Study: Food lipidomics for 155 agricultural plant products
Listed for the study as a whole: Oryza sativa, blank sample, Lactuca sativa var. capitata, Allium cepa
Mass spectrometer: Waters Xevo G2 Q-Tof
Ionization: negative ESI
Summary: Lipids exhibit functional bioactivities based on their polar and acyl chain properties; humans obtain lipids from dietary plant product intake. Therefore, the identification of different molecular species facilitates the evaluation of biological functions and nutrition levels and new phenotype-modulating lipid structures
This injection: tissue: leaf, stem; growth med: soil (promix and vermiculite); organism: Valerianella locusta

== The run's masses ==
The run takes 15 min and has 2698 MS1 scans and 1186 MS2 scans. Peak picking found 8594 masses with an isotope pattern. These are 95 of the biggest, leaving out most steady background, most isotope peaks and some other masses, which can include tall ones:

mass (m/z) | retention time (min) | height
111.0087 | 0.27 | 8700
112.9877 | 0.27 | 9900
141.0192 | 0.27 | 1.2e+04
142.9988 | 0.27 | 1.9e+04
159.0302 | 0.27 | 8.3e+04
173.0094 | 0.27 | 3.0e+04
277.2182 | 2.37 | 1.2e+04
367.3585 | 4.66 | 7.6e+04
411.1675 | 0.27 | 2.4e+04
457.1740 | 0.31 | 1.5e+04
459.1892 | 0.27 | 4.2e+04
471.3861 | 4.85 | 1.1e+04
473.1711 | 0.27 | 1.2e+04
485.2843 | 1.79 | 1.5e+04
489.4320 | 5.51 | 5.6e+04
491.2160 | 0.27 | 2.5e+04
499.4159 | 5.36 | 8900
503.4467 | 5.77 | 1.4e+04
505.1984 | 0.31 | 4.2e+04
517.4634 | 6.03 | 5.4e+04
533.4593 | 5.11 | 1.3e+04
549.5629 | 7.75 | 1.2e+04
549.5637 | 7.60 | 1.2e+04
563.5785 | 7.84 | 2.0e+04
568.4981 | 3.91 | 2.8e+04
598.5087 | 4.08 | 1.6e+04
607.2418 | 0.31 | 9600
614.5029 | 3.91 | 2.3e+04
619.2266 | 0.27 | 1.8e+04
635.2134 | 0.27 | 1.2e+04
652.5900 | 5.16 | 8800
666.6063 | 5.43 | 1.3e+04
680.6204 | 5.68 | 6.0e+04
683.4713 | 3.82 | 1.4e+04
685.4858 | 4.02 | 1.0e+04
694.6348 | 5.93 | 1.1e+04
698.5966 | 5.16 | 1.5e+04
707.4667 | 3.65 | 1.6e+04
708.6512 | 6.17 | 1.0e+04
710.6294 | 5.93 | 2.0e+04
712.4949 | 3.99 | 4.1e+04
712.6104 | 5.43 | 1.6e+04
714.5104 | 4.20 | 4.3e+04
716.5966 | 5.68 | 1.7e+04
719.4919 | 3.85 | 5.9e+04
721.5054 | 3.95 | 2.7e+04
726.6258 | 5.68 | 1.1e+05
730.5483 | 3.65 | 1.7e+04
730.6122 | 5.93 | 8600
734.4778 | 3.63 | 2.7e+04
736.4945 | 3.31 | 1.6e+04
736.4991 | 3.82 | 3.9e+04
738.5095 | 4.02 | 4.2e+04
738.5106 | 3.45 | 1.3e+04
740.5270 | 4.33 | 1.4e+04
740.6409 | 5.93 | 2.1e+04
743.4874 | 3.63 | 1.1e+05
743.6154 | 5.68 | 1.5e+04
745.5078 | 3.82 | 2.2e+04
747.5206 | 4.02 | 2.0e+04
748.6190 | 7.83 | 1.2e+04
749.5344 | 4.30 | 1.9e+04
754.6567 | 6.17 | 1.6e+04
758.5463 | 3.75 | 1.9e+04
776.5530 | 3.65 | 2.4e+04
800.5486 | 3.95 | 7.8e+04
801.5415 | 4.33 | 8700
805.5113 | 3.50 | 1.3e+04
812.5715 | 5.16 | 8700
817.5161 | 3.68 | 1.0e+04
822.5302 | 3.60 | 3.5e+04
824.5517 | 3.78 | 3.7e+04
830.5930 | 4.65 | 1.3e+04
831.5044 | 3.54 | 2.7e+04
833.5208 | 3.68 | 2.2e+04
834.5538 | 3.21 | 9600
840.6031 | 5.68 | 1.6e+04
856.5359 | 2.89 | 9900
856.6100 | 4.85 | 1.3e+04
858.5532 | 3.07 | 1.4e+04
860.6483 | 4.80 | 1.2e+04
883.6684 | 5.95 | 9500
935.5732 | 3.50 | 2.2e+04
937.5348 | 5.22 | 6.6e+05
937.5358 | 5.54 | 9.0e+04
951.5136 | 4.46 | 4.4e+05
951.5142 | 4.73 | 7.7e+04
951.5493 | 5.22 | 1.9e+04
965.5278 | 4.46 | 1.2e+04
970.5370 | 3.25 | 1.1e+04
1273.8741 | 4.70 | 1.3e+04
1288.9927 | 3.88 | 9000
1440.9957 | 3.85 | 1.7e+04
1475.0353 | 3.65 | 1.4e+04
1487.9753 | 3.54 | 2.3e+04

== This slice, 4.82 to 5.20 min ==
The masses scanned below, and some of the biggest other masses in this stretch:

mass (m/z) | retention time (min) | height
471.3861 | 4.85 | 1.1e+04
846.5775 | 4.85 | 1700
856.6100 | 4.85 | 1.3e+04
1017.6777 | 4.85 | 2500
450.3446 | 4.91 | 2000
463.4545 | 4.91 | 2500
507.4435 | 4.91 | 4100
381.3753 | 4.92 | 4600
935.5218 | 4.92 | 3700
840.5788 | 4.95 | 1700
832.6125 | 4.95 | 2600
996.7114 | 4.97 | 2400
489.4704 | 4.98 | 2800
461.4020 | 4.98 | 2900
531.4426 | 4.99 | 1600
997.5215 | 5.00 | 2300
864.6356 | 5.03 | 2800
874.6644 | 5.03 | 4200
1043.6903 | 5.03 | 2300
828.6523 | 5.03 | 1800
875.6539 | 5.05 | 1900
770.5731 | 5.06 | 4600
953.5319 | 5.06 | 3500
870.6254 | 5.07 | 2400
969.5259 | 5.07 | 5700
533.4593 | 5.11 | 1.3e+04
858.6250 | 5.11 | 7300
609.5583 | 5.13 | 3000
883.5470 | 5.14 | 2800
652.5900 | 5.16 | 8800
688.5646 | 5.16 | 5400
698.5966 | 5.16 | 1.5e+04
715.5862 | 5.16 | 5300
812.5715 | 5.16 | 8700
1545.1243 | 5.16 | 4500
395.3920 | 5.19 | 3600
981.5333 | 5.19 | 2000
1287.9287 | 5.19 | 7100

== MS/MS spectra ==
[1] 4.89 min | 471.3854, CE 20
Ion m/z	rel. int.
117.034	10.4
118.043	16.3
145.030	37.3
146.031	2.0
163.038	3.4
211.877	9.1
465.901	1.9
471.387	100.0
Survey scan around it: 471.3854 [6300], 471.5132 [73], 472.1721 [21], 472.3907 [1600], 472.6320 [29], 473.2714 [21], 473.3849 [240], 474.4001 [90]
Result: Assigned ions: 145.030 C9H5O2-, 117.034 C8H5O-. [M-H]- of C31H52O3; probably docosyl 3-(4-hydroxyphenyl)prop-2-enoate, CCCCCCCCCCCCCCCCCCCCCCOC(=O)C=Cc1ccc(O)cc1 or a near isomer. Class: Cinnamic acids and derivatives.

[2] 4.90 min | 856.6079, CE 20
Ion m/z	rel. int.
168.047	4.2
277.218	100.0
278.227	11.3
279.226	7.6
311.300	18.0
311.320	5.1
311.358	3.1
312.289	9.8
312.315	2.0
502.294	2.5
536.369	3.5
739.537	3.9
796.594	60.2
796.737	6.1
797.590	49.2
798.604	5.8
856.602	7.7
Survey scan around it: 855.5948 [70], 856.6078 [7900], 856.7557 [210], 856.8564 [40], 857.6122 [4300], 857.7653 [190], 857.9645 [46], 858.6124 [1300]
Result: Fragment formulas: 312.289 C19H38NO2-, 277.218 C18H29O2-, 168.047 C11H6NO-. [M+HCOO]- of PC 18:3_20:0, C46H86NO8P (rule-based lipid annotation).

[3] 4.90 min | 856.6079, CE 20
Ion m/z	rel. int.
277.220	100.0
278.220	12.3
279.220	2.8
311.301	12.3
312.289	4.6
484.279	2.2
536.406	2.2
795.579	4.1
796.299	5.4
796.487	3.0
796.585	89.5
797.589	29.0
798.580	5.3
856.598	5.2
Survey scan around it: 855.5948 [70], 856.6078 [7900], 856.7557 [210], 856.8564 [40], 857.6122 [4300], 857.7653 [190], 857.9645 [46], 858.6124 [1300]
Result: Neutral losses: C2H4O2 to 796.585. Peaks explained: 796.585 C45H83NO8P-, 277.220 C18H29O2-. A weak lead: PC 38:3, C46H86NO8P, [M+HCOO]-.

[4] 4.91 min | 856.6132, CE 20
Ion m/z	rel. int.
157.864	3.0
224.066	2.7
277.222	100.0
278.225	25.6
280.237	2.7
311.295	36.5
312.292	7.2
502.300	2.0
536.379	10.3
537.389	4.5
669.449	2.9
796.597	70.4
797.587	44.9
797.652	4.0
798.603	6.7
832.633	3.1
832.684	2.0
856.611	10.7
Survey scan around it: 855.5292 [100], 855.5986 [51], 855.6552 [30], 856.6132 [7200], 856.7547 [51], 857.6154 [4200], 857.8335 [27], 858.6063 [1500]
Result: Neutral losses: C2H4O2 to 796.597. Assigned ions: 312.292 C19H38NO2-, 311.295 C20H39O2-. The ion is C47H87NO10P-.

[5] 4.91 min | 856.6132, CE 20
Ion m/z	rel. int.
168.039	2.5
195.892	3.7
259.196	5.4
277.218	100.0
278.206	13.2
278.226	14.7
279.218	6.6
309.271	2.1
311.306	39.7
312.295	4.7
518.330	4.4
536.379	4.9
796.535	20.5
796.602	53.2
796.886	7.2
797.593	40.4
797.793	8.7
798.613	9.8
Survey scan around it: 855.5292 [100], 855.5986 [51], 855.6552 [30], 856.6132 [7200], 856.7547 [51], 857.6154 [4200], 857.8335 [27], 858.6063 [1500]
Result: Assigned product ions: 279.218 C14H31O5-, 277.218 C18H29O2-. Likely the lipid PC 38:3 (C46H86NO8P, [M+HCOO]-).

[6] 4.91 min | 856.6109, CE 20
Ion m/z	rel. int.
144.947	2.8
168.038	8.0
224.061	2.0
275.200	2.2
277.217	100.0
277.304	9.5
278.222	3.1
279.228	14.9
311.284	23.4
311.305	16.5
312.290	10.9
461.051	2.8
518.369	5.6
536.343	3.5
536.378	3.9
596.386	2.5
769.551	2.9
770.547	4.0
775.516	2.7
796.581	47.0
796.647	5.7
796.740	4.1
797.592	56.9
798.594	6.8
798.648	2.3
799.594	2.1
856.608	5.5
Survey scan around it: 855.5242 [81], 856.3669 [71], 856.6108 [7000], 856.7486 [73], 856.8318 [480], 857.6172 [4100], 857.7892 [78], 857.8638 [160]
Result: Likely the lipid PC 38:3 (C46H86NO8P, [M+HCOO]-). This scan alone may not settle the call.

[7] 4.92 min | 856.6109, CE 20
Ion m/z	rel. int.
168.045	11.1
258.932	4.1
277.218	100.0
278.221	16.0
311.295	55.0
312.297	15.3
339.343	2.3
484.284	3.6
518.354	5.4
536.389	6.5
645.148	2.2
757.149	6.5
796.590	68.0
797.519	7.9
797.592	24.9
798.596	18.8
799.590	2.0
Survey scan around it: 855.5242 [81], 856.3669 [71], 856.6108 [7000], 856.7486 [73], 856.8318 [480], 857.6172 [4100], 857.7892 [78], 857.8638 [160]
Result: Assigned ions: 311.295 C20H39O2-, 277.218 C18H29O2-. phosphatidylcholine; PC 18:3_20:0; C46H86NO8P; [M+HCOO]-.

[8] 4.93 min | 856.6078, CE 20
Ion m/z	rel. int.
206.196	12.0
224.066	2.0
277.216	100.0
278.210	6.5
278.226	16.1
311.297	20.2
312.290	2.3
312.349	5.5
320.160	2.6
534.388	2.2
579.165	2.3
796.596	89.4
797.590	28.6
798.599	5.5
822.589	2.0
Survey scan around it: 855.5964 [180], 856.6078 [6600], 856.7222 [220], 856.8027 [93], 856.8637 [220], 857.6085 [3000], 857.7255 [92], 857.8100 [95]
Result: Assigned product ions: 311.297 C20H39O2-, 277.216 C18H29O2-. Lipid: PC 18:3_20:0 (C46H86NO8P, [M+HCOO]-).

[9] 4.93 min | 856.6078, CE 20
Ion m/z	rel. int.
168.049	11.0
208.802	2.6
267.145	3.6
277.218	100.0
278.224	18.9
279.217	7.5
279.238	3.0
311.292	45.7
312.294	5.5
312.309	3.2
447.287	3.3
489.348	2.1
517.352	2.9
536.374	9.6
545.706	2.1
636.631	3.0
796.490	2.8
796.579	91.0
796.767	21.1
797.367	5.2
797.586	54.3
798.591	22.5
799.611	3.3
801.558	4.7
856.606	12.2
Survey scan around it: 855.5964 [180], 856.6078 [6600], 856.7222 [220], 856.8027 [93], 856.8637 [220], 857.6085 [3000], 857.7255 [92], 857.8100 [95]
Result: Peaks explained: 796.579 C45H83NO8P-, 536.374 C27H55NO7P-, 311.292 C20H39O2-, 277.218 C18H29O2-. Fragments are those of a phosphatidylcholine. Mass fits PC 18:3_20:0, C46H86NO8P, as [M+HCOO]-. Double-bond positions are not determined.

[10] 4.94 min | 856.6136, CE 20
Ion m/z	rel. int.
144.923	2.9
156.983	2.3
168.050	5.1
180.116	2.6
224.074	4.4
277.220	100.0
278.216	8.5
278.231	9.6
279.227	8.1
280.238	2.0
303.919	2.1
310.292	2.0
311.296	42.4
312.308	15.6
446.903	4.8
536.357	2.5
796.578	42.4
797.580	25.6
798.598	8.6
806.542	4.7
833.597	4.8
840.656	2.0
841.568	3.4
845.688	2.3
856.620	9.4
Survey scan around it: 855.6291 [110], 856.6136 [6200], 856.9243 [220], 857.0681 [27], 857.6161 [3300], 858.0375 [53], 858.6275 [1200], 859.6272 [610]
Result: PC 18:3_20:0, C46H86NO8P, [M+HCOO]-; phosphatidylcholine by its class-specific fragments.

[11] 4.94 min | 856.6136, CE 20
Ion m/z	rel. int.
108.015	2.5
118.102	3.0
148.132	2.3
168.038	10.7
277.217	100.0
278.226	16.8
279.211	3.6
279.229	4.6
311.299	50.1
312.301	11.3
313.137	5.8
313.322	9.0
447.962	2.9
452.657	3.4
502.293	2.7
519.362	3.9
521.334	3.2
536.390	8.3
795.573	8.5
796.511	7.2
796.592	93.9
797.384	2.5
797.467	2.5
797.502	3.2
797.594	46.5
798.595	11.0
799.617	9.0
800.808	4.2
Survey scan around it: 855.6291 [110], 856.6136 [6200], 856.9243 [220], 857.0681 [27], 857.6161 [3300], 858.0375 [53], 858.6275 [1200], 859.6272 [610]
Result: Fragments: 798.595 C45H85NO8P-, 311.299 C20H39O2-, 277.217 C18H29O2-. Fragments are those of a phosphatidylcholine. Mass fits PC 18:3_20:0, C46H86NO8P, as [M+HCOO]-.

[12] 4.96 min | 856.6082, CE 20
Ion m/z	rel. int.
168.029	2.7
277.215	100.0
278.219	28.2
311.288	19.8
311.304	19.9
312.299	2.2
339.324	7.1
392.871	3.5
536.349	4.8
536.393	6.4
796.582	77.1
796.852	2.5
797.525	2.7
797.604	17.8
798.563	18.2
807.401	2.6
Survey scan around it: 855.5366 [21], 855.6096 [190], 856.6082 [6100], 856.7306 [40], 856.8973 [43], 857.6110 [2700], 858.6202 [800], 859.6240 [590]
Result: Peaks explained: 798.563 C44H81NO9P-, 797.604 C46H86O8P-, 796.582 C45H83NO8P-, 339.324 C22H43O2-, 277.215 C18H29O2-. Ion C47H87NO10P-, likely [M+HCOO]- of C46H86NO8P; structure open.

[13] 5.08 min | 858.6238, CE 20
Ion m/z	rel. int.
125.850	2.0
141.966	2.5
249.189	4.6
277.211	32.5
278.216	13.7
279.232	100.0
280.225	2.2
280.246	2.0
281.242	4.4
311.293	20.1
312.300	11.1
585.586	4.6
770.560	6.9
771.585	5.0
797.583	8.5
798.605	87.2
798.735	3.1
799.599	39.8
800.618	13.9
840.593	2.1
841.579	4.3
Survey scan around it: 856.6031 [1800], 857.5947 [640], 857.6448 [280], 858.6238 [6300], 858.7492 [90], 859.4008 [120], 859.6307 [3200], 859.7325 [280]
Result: [M+HCOO]- of PC 18:2_20:0, C46H88NO8P (rule-based lipid annotation).

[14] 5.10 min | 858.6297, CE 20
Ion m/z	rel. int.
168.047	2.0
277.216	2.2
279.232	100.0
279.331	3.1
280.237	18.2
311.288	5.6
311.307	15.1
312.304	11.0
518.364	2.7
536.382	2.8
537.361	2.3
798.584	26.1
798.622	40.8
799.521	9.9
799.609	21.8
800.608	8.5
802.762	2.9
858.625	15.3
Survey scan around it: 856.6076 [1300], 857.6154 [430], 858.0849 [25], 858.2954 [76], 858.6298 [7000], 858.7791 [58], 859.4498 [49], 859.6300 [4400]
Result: [M+HCOO]- of PC 38:2, C46H88NO8P.

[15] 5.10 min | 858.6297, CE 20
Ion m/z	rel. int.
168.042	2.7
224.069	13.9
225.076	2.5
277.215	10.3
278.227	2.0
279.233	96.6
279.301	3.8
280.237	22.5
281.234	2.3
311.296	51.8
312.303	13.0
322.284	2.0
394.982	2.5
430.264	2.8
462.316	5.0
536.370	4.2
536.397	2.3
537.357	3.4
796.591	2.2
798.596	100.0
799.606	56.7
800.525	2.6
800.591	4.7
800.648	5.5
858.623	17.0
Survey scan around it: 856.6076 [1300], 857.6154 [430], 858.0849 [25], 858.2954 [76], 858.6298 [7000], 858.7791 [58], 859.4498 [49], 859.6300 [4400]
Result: Assigned ions: 798.596 C45H85NO8P-, 311.296 C20H39O2-, 279.233 C18H31O2-, 224.069 C7H15NO5P-. Level 3: PC 18:2_20:0 | C46H88NO8P | [M+HCOO]-.

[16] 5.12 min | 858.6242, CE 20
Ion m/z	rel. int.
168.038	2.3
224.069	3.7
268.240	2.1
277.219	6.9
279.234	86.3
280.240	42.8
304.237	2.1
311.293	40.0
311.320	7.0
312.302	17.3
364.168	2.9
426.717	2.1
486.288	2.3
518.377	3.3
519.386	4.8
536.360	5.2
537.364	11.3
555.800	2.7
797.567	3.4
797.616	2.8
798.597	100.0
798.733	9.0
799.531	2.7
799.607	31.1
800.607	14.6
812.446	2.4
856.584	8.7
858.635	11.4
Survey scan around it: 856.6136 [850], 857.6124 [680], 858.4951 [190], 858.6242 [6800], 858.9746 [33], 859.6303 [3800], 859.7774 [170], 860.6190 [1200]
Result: Peaks explained: 798.597 C45H85NO8P-, 279.234 C18H31O2-. PC 18:2_20:0, C46H88NO8P, [M+HCOO]-; phosphatidylcholine by its class-specific fragments.

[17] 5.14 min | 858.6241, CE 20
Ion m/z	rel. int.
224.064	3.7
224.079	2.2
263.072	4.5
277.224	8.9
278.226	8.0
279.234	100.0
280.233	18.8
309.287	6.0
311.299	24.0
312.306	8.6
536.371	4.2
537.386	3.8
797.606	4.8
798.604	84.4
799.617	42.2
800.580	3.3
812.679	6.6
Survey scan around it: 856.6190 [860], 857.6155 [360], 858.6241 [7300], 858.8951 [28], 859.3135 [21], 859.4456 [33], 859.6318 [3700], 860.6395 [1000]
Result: Fragments: 799.617 C46H88O8P-, 797.606 C46H86O8P-, 311.299 C20H39O2-, 279.234 C18H31O2-. The fragments point to phosphatidylcholine: PC 18:2_20:0, C46H88NO8P, [M+HCOO]-.

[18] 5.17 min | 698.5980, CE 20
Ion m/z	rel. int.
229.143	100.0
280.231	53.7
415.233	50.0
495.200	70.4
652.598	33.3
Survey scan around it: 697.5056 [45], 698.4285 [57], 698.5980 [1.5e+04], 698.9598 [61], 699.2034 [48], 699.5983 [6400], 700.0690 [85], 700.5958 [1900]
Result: The ion is C41H80NO7-. This ion alone may not settle the call.

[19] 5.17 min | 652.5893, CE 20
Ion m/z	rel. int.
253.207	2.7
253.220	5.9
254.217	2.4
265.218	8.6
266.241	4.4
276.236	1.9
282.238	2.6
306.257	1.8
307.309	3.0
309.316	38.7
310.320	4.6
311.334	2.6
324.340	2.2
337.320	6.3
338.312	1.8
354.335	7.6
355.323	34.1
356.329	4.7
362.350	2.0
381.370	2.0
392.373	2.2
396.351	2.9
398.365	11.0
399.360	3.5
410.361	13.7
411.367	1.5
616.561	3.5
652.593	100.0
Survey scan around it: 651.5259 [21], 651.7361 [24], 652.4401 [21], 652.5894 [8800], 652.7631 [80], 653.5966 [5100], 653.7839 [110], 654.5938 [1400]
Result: Comes out with scan 18, and together they fit one molecule, C40H79NO5, as [M+HCOO]- there and [M-H]- here. That would make the ion C40H78NO5-.

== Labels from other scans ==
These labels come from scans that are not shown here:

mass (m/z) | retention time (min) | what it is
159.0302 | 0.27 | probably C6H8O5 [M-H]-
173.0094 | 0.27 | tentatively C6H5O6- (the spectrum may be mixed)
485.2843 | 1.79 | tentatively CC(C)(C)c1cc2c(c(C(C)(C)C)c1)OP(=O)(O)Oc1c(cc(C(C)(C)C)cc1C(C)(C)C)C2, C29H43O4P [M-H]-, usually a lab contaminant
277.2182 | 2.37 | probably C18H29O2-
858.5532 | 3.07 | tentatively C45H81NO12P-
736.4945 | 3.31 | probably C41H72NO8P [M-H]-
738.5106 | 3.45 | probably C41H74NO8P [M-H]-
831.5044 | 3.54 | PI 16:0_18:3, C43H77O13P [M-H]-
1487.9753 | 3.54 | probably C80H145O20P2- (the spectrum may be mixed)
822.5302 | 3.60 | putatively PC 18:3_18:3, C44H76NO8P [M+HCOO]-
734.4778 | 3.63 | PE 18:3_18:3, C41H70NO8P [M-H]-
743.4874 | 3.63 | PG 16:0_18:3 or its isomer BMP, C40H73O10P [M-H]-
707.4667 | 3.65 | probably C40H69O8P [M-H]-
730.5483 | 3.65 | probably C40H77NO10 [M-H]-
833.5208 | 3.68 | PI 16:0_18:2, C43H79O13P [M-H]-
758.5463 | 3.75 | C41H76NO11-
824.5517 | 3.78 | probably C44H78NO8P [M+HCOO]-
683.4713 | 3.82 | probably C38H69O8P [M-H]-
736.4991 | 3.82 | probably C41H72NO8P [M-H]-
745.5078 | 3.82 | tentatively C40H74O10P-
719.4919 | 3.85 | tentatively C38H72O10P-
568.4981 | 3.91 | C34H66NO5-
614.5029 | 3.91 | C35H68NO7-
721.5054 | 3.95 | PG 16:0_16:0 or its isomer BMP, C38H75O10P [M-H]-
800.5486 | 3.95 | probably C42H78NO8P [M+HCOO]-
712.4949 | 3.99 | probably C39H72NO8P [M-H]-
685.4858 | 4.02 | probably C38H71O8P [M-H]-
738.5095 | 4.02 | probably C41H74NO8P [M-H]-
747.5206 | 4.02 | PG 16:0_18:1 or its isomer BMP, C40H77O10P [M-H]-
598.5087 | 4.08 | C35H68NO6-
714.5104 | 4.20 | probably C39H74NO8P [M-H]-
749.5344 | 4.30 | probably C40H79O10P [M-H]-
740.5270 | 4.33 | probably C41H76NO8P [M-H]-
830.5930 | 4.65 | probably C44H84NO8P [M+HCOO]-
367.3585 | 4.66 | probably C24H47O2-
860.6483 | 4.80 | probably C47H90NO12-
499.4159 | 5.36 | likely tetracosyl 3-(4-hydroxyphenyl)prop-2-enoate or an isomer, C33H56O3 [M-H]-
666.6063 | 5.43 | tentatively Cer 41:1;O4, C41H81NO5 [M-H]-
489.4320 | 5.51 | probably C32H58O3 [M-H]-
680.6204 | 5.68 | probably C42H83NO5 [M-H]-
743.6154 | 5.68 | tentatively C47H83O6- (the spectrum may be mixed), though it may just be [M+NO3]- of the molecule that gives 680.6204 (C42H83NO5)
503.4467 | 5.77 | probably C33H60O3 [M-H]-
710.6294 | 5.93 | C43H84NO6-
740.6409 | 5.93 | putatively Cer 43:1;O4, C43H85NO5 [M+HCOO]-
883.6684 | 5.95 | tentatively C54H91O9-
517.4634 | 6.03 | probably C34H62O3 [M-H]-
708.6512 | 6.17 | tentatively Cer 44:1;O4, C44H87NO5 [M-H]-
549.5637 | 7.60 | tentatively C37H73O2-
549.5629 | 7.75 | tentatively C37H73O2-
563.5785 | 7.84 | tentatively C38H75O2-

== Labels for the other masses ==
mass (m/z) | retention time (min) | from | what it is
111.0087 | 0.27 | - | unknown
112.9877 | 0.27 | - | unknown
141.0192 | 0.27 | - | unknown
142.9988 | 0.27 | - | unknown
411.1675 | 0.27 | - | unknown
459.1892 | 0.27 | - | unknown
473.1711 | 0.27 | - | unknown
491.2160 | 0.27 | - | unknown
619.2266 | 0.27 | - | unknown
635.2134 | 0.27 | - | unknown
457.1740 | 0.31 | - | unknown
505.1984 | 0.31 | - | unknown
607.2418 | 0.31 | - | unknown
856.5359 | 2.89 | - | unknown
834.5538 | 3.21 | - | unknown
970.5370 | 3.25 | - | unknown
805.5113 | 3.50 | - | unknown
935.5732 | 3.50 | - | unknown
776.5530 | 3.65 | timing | probably [M+HCOO]- of the molecule that gives 730.5483 (C40H77NO10)
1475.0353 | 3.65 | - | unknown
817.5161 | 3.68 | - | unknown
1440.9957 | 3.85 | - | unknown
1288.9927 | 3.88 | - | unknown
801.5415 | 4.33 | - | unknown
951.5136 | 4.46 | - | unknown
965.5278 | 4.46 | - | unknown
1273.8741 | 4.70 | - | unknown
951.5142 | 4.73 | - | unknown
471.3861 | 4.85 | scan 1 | likely docosyl 3-(4-hydroxyphenyl)prop-2-enoate or an isomer, C31H52O3 [M-H]-
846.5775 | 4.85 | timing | probably [M+Cl]- of the molecule that gives 856.6100 (PC 18:3_20:0)
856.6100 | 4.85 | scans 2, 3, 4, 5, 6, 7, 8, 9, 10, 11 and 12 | PC 18:3_20:0, C46H86NO8P [M+HCOO]-
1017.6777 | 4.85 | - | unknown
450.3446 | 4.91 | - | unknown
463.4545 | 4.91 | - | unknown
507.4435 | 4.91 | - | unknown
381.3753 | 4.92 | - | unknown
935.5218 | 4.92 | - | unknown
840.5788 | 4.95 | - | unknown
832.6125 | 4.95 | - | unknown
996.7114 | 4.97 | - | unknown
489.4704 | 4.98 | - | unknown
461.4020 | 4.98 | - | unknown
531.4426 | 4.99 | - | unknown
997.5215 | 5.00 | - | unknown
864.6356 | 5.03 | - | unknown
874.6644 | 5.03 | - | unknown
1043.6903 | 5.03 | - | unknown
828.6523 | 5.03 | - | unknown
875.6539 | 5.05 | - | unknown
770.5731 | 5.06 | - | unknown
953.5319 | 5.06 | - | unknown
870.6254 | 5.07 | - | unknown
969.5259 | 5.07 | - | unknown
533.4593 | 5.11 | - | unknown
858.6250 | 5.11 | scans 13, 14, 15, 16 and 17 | PC 18:2_20:0, C46H88NO8P [M+HCOO]-
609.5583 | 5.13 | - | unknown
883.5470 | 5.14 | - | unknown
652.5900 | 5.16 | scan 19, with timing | probably [M-H]- of the molecule that gives 698.5966 (C40H79NO5)
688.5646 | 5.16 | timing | probably [M+Cl]- of the molecule that gives 698.5966 (C40H79NO5)
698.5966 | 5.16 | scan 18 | probably C41H80NO7-, which with 652.5900, 688.5646 and 715.5862 fits [M+HCOO]- of C40H79NO5
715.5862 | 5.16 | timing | probably [M+NO3]- of the molecule that gives 698.5966 (C40H79NO5)
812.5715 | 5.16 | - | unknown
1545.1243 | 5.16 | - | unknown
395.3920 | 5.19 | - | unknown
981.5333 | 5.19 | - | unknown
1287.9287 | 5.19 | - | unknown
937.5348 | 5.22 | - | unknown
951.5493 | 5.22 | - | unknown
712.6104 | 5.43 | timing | probably [M+HCOO]- of the molecule that gives 666.6063 (tentatively Cer 41:1;O4)
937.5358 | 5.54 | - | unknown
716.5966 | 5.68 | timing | probably [M+Cl]- of the molecule that gives 680.6204 (C42H83NO5)
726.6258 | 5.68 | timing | probably [M+HCOO]- of the molecule that gives 680.6204 (C42H83NO5)
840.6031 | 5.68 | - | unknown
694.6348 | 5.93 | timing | probably [M-H]- of the molecule that gives 740.6409 (putatively Cer 43:1;O4)
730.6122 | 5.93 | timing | probably [M+Cl]- of the molecule that gives 740.6409 (putatively Cer 43:1;O4)
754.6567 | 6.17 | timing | probably [M+HCOO]- of the molecule that gives 708.6512 (tentatively Cer 44:1;O4)
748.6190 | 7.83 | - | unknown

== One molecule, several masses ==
- At 3.65 min, 2 masses probably come from one molecule, C40H77NO10: 730.5483 [M-H]- and 776.5530 [M+HCOO]-.
- At 4.85 min, 2 masses probably come from one molecule, PC 18:3_20:0 (C46H86NO8P): 856.6100 [M+HCOO]- and 846.5775 [M+Cl]-.
- At 5.16 min, 4 masses probably come from one molecule, C40H79NO5: 698.5966 [M+HCOO]-, 652.5900 [M-H]-, 688.5646 [M+Cl]- and 715.5862 [M+NO3]-.
- At 5.43 min, 2 masses probably come from one molecule, tentatively Cer 41:1;O4 (C41H81NO5): 666.6063 [M-H]- and 712.6104 [M+HCOO]-.
- At 5.68 min, 3 masses probably come from one molecule, C42H83NO5: 680.6204 [M-H]-, 726.6258 [M+HCOO]- and 716.5966 [M+Cl]-.
- At 5.93 min, 3 masses probably come from one molecule, putatively Cer 43:1;O4 (C43H85NO5): 740.6409 [M+HCOO]-, 694.6348 [M-H]- and 730.6122 [M+Cl]-.
- At 6.17 min, 2 masses probably come from one molecule, tentatively Cer 44:1;O4 (C44H87NO5): 708.6512 [M-H]- and 754.6567 [M+HCOO]-.